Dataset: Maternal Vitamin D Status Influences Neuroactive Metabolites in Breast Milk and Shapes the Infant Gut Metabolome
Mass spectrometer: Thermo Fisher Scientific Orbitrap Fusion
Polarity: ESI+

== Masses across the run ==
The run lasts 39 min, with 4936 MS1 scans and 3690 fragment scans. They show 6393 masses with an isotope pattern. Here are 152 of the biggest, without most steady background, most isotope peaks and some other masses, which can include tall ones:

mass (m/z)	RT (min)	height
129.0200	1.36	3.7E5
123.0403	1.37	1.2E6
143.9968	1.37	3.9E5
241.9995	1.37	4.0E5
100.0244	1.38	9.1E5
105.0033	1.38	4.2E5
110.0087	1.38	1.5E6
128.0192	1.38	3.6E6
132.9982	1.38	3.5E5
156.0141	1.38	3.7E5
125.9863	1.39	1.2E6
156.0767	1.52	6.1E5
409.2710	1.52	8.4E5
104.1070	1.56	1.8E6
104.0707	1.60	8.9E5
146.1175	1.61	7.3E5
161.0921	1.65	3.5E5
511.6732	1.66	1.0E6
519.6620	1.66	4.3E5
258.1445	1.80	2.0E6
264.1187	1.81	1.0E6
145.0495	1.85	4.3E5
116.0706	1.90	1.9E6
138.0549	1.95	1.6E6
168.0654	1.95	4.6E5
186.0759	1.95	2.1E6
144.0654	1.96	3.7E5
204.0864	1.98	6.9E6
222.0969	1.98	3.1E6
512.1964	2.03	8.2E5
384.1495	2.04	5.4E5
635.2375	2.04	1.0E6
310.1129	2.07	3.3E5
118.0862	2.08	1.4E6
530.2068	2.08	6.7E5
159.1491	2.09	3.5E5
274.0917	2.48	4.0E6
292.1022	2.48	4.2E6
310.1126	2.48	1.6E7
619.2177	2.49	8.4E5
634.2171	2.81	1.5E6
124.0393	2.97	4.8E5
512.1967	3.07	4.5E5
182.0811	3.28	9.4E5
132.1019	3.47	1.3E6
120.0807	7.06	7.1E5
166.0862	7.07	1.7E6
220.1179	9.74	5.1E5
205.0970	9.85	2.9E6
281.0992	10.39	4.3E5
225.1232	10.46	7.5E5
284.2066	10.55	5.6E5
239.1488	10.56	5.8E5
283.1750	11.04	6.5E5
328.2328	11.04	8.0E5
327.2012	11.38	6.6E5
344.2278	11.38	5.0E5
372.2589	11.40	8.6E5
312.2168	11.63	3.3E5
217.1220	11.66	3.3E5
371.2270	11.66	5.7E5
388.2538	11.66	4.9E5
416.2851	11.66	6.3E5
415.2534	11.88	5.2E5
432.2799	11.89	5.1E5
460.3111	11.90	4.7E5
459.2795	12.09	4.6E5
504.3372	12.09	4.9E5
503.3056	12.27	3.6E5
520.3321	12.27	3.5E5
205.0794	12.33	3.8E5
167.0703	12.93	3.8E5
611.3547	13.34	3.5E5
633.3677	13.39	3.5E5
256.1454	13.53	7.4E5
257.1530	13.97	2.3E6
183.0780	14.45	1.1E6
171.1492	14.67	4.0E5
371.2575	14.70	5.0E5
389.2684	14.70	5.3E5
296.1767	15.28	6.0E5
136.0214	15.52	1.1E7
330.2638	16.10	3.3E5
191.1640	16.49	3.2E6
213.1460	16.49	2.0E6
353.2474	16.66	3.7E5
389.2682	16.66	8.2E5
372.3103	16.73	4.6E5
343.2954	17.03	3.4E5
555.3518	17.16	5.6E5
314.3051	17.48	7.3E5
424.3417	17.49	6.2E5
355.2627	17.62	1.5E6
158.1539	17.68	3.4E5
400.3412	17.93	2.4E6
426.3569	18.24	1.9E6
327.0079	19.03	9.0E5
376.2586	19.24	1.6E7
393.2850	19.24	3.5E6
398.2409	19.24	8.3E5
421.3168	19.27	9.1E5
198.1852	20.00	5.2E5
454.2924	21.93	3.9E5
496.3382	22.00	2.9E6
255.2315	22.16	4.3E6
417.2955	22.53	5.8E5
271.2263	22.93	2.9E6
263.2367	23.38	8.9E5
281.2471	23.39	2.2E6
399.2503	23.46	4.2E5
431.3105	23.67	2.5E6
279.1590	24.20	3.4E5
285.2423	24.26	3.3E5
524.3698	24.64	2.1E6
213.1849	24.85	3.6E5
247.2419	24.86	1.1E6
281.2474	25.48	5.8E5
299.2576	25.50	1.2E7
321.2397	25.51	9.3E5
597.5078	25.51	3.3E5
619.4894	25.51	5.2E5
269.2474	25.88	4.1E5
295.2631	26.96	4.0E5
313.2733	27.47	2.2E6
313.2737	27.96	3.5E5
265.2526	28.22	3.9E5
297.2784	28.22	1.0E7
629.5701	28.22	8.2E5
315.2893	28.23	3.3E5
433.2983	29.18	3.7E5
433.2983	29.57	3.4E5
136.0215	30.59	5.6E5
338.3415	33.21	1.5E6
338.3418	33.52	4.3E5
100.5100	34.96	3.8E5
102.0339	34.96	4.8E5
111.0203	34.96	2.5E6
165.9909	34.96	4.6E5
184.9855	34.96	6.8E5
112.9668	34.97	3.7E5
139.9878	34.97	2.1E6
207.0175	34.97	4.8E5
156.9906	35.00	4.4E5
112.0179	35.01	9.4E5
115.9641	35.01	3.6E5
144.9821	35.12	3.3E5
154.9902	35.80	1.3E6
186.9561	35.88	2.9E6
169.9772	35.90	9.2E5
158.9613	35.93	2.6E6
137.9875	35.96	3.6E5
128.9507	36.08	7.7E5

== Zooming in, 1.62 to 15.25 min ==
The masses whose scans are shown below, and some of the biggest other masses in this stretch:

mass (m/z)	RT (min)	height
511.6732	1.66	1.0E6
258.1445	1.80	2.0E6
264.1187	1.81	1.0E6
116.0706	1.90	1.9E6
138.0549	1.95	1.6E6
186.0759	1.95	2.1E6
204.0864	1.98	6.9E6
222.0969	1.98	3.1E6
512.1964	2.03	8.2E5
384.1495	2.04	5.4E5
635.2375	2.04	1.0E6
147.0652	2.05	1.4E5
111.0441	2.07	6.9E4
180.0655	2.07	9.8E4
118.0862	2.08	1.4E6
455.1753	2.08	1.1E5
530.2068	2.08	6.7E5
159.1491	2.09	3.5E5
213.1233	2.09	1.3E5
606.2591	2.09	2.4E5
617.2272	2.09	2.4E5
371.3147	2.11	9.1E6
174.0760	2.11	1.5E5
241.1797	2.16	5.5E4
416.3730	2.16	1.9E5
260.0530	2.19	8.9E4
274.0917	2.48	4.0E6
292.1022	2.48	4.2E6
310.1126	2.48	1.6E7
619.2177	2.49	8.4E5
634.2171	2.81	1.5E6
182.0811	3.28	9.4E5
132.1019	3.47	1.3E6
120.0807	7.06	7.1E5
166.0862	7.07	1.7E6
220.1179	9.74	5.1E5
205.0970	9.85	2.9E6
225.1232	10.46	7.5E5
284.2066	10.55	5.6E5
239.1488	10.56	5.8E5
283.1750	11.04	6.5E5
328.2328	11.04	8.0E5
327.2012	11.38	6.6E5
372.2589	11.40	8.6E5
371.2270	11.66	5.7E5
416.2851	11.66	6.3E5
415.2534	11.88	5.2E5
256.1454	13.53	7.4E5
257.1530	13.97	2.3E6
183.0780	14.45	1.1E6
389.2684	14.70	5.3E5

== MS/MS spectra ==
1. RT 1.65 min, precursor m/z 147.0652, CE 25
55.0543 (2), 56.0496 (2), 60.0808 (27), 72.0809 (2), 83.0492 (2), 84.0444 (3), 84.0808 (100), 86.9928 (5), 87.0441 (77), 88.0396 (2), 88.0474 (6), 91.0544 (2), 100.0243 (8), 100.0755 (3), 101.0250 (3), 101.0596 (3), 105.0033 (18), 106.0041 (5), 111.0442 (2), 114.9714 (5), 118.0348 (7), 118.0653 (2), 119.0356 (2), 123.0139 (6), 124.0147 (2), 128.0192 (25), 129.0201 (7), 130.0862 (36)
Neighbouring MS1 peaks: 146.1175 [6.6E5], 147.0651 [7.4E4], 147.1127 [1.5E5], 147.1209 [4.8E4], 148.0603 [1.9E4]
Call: Neutral losses: C2H4O2 to 87.0441. Low-mass fragments fit 87.0441 C4H7O2+, 84.0808 C5H10N+. Commonly read as 84.0808 (lysine or pipecolate immonium), though other structures fit. Formula: undetermined. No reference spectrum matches. The spectrum may be mixed.

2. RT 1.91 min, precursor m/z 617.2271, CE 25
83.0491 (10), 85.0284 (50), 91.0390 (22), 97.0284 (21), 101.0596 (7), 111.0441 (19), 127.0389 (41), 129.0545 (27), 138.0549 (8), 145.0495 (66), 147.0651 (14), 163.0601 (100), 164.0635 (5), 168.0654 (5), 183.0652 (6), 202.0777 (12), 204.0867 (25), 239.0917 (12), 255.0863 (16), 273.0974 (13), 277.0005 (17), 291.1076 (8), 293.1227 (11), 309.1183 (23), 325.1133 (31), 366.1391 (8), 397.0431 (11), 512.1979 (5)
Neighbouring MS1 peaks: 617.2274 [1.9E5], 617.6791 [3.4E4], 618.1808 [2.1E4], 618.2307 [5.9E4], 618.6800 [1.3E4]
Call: The ion is C24H41O18+. Class: Organooxygen compounds.
Peak formulas, by exact mass: m/z 325.1133 C12H21O10+; m/z 309.1183 C12H21O9+; m/z 293.1227 C12H21O8+; m/z 291.1076 C12H19O8+; m/z 273.0974 C12H17O7+; m/z 255.0863 C12H15O6+; m/z 239.0917 C12H15O5+; m/z 183.0652 C9H11O4+; m/z 163.0601 C6H11O5+; m/z 147.0651 C6H11O4+; m/z 145.0495 C6H9O4+; m/z 129.0545 C6H9O3+; m/z 127.0389 C6H7O3+; m/z 111.0441 C6H7O2+; m/z 101.0596 C5H9O2+; m/z 97.0284 C5H5O2+; m/z 91.0390 C3H7O3+; m/z 85.0284 C4H5O2+; m/z 83.0491 C5H7O+

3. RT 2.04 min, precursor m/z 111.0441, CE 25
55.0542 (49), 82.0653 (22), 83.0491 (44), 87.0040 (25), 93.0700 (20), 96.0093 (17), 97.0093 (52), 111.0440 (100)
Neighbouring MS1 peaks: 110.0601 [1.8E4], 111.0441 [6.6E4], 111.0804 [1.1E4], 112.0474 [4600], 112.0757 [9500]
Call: Appears at about the same time as scan 2, whose fragments include this mass, so it may be a piece formed before the scan. From this scan alone: The ion is C6H7O2+. Another ion of the same compound would help confirm this.

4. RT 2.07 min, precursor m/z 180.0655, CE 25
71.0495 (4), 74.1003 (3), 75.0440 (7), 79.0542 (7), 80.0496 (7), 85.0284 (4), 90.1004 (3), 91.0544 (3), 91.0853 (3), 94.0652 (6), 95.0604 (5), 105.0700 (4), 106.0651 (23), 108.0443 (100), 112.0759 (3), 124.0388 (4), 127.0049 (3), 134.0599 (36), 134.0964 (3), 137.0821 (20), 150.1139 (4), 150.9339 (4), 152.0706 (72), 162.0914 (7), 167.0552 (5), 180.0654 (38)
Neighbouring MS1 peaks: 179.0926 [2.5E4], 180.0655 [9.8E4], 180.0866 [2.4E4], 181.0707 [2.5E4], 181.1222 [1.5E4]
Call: The ion is C9H10NO3+.
Candidates, with the chance of each: 2-[2-formyl-5-(hydroxymethyl)pyrrol-1-yl]propanoic acid, CC(C(=O)O)n1c(C=O)ccc1CO as [M+H-H2O]+ (in silico) 0.13; CC1C(=O)OCc2ccc(C=O)n21 as [M+H]+ 0.11; not listed 0.76
Peak formulas, by exact mass: m/z 180.0654 C9H10NO3+ (precursor); m/z 152.0706 C8H10NO2+ (CO lost); m/z 134.0599 C8H8NO+ (CH2O2 lost); m/z 108.0443 C6H6NO+ (C3H4O2 lost); m/z 106.0651 C7H8N+ (C2H2O3 lost); m/z 105.0700 C8H9+ (CHNO3 lost); m/z 94.0652 C6H8N+ (C3H2O3 lost); m/z 85.0284 C4H5O2+ (C5H5NO lost); m/z 80.0496 C5H6N+; m/z 79.0542 C6H7+; m/z 75.0440 C3H7O2+

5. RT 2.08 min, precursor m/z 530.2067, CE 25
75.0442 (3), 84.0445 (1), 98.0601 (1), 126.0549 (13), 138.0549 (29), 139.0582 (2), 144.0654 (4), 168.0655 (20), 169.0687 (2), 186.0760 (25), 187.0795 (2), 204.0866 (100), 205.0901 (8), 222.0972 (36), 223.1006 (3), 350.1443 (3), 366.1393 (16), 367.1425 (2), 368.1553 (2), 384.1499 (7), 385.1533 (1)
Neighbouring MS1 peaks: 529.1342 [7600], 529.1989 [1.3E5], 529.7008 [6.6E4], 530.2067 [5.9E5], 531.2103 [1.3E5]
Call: Likely formula C20H35NO15 ([M+H]+, ion C20H36NO15+). Class: Organooxygen compounds.
Candidates for C20H35NO15 [M+H]+, with the chance of each: Glycan Le-X Trisaccharide, CC(=O)NC1C(O)OC(CO)C(OC2OC(CO)C(O)C(O)C2O)C1OC1OC(C)C(O)C(O)C1O 0.10; globo-H, CC(=O)NC1C(O)OC(CO)C(O)C1OC1OC(CO)C(O)C(O)C1OC1OC(C)C(O)C(O)C1O 0.07; Lewis X Trisaccharide, CC(=O)NC(C=O)C(OC1OC(C)C(O)C(O)C1O)C(OC1OC(CO)C(O)C(O)C1O)C(O)CO 0.05; Glycan Le-A Trisaccharide, CC(=O)NC1C(O)OC(CO)C(OC2OC(C)C(O)C(O)C2O)C1OC1OC(CO)C(O)C(O)C1O 0.04; CC(=O)NC(C=O)C(OC1OC(CO)C(O)C(O)C1O)C(OC1OC(C)C(O)C(O)C1O)C(O)CO 0.03; not listed 0.71
Peak formulas, by exact mass: m/z 384.1499 C14H26NO11+; m/z 366.1393 C14H24NO10+; m/z 222.0972 C8H16NO6+; m/z 204.0866 C8H14NO5+; m/z 186.0760 C8H12NO4+; m/z 168.0655 C8H10NO3+; m/z 144.0654 C6H10NO3+; m/z 138.0549 C7H8NO2+; m/z 126.0549 C6H8NO2+

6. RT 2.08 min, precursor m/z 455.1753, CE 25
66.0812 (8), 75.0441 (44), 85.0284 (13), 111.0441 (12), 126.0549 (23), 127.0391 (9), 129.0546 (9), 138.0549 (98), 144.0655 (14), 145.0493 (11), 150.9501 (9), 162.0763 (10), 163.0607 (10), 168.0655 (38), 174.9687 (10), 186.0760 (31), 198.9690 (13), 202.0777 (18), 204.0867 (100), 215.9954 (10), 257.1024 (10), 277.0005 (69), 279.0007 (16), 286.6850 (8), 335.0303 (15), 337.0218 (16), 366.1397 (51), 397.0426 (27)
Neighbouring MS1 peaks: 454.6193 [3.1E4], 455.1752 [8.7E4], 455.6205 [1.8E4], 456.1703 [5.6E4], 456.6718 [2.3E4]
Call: Low-mass fragments fit 168.0655 C8H10NO3+, 162.0763 C6H12NO4+, 144.0655 C6H10NO3+, 138.0549 C7H8NO2+, 129.0546 C6H9O3+, 127.0391 C6H7O3+, 126.0549 C6H8NO2+, 111.0441 C6H7O2+, 85.0284 C4H5O2+, 75.0441 C3H7O2+. Formula: undetermined. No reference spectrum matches.

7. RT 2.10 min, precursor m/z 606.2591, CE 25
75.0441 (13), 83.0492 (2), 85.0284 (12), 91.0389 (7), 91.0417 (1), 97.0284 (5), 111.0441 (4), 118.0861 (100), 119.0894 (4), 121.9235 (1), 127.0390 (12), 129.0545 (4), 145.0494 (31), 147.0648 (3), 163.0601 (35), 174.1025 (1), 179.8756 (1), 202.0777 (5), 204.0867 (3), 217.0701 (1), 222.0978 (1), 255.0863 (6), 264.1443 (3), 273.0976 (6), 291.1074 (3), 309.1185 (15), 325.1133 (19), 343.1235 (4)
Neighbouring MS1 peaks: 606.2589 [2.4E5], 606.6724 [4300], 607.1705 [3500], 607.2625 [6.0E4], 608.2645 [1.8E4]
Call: Ion formula probably C23H44NO17+.
Peak formulas, by exact mass: m/z 325.1133 C12H21O10+; m/z 309.1185 C12H21O9+; m/z 273.0976 C12H17O7+; m/z 255.0863 C12H15O6+; m/z 163.0601 C6H11O5+; m/z 145.0494 C6H9O4+; m/z 129.0545 C6H9O3+; m/z 127.0390 C6H7O3+; m/z 118.0861 C5H12NO2+; m/z 111.0441 C6H7O2+; m/z 97.0284 C5H5O2+; m/z 91.0389 C3H7O3+; m/z 85.0284 C4H5O2+; m/z 75.0441 C3H7O2+

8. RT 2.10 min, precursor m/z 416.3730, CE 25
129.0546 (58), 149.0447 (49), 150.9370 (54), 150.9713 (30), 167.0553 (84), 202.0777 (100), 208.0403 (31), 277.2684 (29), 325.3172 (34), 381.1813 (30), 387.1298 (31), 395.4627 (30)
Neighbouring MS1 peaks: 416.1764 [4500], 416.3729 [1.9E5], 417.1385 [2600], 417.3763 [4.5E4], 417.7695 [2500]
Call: Ion formula probably C24H50NO4+. Much of the strong signal is not assigned to this ion.

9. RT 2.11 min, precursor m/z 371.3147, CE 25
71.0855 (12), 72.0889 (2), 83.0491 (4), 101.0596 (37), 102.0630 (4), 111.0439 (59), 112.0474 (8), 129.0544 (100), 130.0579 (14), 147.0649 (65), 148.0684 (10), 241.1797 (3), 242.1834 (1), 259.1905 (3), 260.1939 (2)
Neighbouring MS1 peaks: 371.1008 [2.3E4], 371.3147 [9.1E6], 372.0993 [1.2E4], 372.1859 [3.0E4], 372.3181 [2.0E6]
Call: Di(2-ethylhexyl) adipate, C22H42O4, [M+H]+, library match (level 2). SMILES CCCCC(CC)COC(=O)CCCCC(=O)OCC(CC)CCCC Regioisomers cannot be ruled out by MS2. (Lipids and lipid-like molecules > Fatty Acyls).
Peak formulas, by exact mass: m/z 259.1905 C14H27O4+ from *OC(=O)CCCCC(=O)OCC(CC)CCCC; m/z 241.1797 C14H25O3+ from *C(=O)CCCCC(=O)OCC(CC)CCCC; m/z 147.0649 C6H11O4+; m/z 129.0544 C6H9O3+; m/z 111.0439 C6H7O2+; m/z 101.0596 C5H9O2+; m/z 83.0491 C5H7O+; m/z 71.0855 C5H11+

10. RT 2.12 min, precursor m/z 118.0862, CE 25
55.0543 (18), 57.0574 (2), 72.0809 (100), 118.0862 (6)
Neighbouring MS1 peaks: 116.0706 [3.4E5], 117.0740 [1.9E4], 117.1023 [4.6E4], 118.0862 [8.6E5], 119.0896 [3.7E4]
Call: The ion is C5H12NO2+. Class: Carboxylic acids and derivatives.
Peak formulas, by exact mass: m/z 118.0862 C5H12NO2+ (precursor); m/z 72.0809 C4H10N+ (CH2O2 lost); m/z 55.0543 C4H7+ (CH5NO2 lost)

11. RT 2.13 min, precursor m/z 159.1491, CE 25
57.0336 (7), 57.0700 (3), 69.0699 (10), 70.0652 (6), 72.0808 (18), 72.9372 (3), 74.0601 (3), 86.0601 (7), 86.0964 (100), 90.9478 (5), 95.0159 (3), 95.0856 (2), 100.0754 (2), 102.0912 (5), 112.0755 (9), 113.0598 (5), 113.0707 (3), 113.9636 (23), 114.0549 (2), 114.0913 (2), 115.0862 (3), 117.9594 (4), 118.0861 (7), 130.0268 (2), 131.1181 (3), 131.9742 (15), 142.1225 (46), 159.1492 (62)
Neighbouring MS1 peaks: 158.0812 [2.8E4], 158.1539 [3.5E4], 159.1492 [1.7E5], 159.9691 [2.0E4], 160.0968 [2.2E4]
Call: Level 3: C8H18N2O | [M+H]+ | C3:0 Cadaverine or isomer | CCC(=O)NCCCCCN.
Peak formulas, by exact mass: m/z 159.1492 C8H19N2O+ (precursor); m/z 142.1225 C8H16NO+ (NH3 lost); m/z 114.0913 C6H12NO+ (C2H7N lost); m/z 102.0912 C5H12NO+ (C3H7N lost); m/z 100.0754 C5H10NO+ (C3H9N lost); m/z 86.0964 C5H12N+ (C3H7NO lost); m/z 86.0601 C4H8NO+ (C4H11N lost); m/z 74.0601 C3H8NO+ (C5H11N lost); m/z 72.0808 C4H10N+ (C4H9NO lost); m/z 70.0652 C4H8N+ (C4H11NO lost); m/z 69.0699 C5H9+ (C3H10N2O lost); m/z 57.0700 C4H9+; m/z 57.0336 C3H5O+

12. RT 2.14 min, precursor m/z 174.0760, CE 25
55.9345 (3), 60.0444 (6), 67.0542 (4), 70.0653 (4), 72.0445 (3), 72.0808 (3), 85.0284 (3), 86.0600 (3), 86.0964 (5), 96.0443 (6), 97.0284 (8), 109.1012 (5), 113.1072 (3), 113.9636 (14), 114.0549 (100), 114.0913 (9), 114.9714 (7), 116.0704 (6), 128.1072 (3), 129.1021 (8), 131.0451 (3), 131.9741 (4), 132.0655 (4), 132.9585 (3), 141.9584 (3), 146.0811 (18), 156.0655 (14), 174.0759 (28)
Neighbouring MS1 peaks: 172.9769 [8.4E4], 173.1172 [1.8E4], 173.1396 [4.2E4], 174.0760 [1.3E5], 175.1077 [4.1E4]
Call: The ion is C7H12NO4+.
Peak formulas, by exact mass: m/z 174.0759 C7H12NO4+ (precursor); m/z 156.0655 C7H10NO3+ (H2O lost); m/z 146.0811 C6H12NO3+ (CO lost); m/z 132.0655 C5H10NO3+ (C2H2O lost); m/z 116.0704 C5H10NO2+ (C2H2O2 lost); m/z 114.0549 C5H8NO2+ (C2H4O2 lost); m/z 97.0284 C5H5O2+ (C2H7NO2 lost); m/z 96.0443 C5H6NO+ (C2H6O3 lost); m/z 86.0964 C5H12N+ (C2O4 lost); m/z 60.0444 C2H6NO+

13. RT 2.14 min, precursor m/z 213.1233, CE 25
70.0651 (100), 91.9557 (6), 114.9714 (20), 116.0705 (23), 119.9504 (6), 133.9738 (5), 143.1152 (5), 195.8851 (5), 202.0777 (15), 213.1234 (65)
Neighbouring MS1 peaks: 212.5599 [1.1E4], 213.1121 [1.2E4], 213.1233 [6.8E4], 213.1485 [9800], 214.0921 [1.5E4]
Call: Likely formula C10H16N2O3 ([M+H]+, ion C10H17N2O3+). Class: Carboxylic acids and derivatives.
Candidates for C10H16N2O3 [M+H]+, with the chance of each: Pro-Pro, O=C(O)C1CCCN1C(=O)C1CCCN1 0.22; not listed 0.78
Peak formulas, by exact mass: m/z 213.1234 C10H17N2O3+ (precursor); m/z 116.0705 C5H10NO2+ (C5H7NO lost); m/z 70.0651 C4H8N+

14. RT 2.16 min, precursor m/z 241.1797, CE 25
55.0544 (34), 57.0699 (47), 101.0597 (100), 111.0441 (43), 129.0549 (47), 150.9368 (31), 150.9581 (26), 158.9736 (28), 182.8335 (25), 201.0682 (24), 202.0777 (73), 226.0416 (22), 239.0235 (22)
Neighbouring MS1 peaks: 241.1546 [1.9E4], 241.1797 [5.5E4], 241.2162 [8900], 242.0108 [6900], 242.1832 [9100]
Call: The ion is C14H25O3+. Another ion of the same compound would help confirm this.
Peak formulas, by exact mass: m/z 129.0549 C6H9O3+; m/z 111.0441 C6H7O2+; m/z 101.0597 C5H9O2+; m/z 57.0699 C4H9+; m/z 55.0544 C4H7+

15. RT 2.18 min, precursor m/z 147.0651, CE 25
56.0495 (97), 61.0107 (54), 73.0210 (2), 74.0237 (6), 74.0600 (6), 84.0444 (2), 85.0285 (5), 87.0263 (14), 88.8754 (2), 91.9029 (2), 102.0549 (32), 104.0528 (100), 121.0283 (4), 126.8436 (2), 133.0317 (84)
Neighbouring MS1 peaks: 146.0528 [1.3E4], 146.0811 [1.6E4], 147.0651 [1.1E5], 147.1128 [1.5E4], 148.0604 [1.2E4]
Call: Likely formula C6H10O4 ([M+H]+, ion C6H11O4+). Much of the strong signal is not assigned to this ion.

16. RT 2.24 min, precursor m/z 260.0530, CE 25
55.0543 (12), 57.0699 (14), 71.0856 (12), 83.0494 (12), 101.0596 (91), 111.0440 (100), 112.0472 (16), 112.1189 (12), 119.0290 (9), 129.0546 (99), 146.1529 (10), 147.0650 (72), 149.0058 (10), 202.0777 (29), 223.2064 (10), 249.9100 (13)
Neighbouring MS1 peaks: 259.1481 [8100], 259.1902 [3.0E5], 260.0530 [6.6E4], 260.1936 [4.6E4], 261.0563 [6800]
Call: The ion is C8H15KNO6+. Another ion of the same compound would help confirm this.
Peak formulas, by exact mass: m/z 147.0650 C6H11O4+; m/z 129.0546 C6H9O3+; m/z 111.0440 C6H7O2+; m/z 101.0596 C5H9O2+; m/z 83.0494 C5H7O+; m/z 71.0856 C5H11+; m/z 57.0699 C4H9+; m/z 55.0543 C4H7+

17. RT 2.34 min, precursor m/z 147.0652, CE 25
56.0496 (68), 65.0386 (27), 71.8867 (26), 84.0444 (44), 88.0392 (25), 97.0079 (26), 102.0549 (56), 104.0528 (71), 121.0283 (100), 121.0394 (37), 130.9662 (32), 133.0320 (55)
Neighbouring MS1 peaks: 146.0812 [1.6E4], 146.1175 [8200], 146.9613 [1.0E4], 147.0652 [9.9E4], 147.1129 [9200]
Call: Ion formula probably C6H11O4+. Much of the strong signal is not assigned to this ion.

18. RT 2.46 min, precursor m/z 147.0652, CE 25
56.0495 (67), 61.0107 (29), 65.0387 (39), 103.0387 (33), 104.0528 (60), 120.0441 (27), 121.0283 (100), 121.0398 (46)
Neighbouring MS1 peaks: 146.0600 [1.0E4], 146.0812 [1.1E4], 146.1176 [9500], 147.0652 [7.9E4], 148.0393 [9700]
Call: Ion formula probably C6H11O4+. Much of the strong signal is not assigned to this ion.

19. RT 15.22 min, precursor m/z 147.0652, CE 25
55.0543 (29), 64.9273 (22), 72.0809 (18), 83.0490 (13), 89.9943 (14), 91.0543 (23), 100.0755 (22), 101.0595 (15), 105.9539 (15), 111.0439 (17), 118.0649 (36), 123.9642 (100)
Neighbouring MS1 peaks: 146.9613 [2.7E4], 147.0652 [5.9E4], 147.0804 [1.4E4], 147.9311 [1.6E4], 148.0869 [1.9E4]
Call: The ion is C6H11O4+. Much of the strong signal is not assigned to this ion.

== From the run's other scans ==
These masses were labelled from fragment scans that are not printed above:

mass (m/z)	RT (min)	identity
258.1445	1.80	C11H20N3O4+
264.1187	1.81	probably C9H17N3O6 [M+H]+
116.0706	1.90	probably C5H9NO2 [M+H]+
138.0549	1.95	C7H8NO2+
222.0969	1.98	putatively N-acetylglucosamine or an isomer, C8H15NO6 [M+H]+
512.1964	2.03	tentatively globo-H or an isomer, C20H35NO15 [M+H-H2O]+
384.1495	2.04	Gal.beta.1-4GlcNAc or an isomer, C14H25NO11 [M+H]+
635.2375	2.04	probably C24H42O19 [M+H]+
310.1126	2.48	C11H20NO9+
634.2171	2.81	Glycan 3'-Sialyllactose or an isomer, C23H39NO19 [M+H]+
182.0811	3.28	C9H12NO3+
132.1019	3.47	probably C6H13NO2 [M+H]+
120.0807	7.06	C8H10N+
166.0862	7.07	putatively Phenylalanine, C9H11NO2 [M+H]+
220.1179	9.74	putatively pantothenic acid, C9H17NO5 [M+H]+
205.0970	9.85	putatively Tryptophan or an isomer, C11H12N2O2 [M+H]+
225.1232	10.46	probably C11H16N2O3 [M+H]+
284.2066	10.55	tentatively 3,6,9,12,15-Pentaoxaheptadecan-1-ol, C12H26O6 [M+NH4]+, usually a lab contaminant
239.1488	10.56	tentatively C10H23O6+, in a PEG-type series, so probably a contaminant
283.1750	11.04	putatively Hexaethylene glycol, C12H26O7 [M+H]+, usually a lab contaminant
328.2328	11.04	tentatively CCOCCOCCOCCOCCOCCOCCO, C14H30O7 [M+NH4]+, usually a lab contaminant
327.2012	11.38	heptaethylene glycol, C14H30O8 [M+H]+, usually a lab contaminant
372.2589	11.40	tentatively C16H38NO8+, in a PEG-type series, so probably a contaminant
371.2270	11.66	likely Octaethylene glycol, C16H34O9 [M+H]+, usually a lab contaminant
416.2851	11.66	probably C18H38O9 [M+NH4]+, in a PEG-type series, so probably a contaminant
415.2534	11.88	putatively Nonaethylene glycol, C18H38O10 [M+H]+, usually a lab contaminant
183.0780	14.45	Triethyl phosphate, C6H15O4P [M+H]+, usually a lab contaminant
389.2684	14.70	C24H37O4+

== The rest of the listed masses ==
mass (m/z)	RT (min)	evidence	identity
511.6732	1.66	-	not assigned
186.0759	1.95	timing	probably [M+H-2H2O]+ of the molecule that gives 222.0969 (putatively N-acetylglucosamine or an isomer)
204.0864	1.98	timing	probably [M+H-H2O]+ of the molecule that gives 222.0969 (putatively N-acetylglucosamine or an isomer)
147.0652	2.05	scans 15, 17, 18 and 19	probably C6H10O4 [M+H]+ (the spectrum may be mixed)
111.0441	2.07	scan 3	probably C6H7O2+
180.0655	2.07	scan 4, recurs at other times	C9H10NO3+ (perhaps background, or a peak's tail)
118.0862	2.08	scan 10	C5H12NO2+
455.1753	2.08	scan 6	not assigned
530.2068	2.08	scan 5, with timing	probably [M+H]+ of the molecule that gives 512.1964 (tentatively globo-H or an isomer)
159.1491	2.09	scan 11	tentatively C3:0 Cadaverine or an isomer, C8H18N2O [M+H]+
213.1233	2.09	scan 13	probably C10H16N2O3 [M+H]+
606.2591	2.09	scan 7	tentatively C23H44NO17+
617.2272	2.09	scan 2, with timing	probably [M+H-H2O]+ of the molecule that gives 635.2375 (C24H42O19)
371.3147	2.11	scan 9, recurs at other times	putatively Di(2-ethylhexyl) adipate, C22H42O4 [M+H]+, usually a lab contaminant (perhaps background, or a peak's tail)
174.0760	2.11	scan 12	C7H12NO4+
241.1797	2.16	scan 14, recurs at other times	probably C14H25O3+ (perhaps background, or a peak's tail)
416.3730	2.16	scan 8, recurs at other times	tentatively C24H50NO4+ (the spectrum may be mixed) (perhaps background, or a peak's tail)
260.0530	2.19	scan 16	probably C8H15KNO6+
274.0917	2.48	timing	probably [M+H-2H2O]+ of the molecule that gives 310.1126 (C11H19NO9)
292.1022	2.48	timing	probably [M+H-H2O]+ of the molecule that gives 310.1126 (C11H19NO9)
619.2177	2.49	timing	probably [2M+H]+ of the molecule that gives 310.1126 (C11H19NO9)
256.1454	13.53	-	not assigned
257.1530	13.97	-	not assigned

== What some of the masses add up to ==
- At 1.98 min, 3 masses probably come from one molecule, putatively N-acetylglucosamine or an isomer (C8H15NO6): 222.0969 [M+H]+, 204.0864 [M+H-H2O]+ and 186.0759 [M+H-2H2O]+.
- At 2.03 min, 2 masses probably come from one molecule, tentatively globo-H or an isomer (C20H35NO15): 512.1964 [M+H-H2O]+ and 530.2068 [M+H]+.
- At 2.04 min, 2 masses probably come from one molecule, C24H42O19: 635.2375 [M+H]+ and 617.2272 [M+H-H2O]+.
- At 2.48 min, 4 masses probably come from one molecule, C11H19NO9: 310.1126 [M+H]+, 292.1022 [M+H-H2O]+, 274.0917 [M+H-2H2O]+ and 619.2177 [2M+H]+.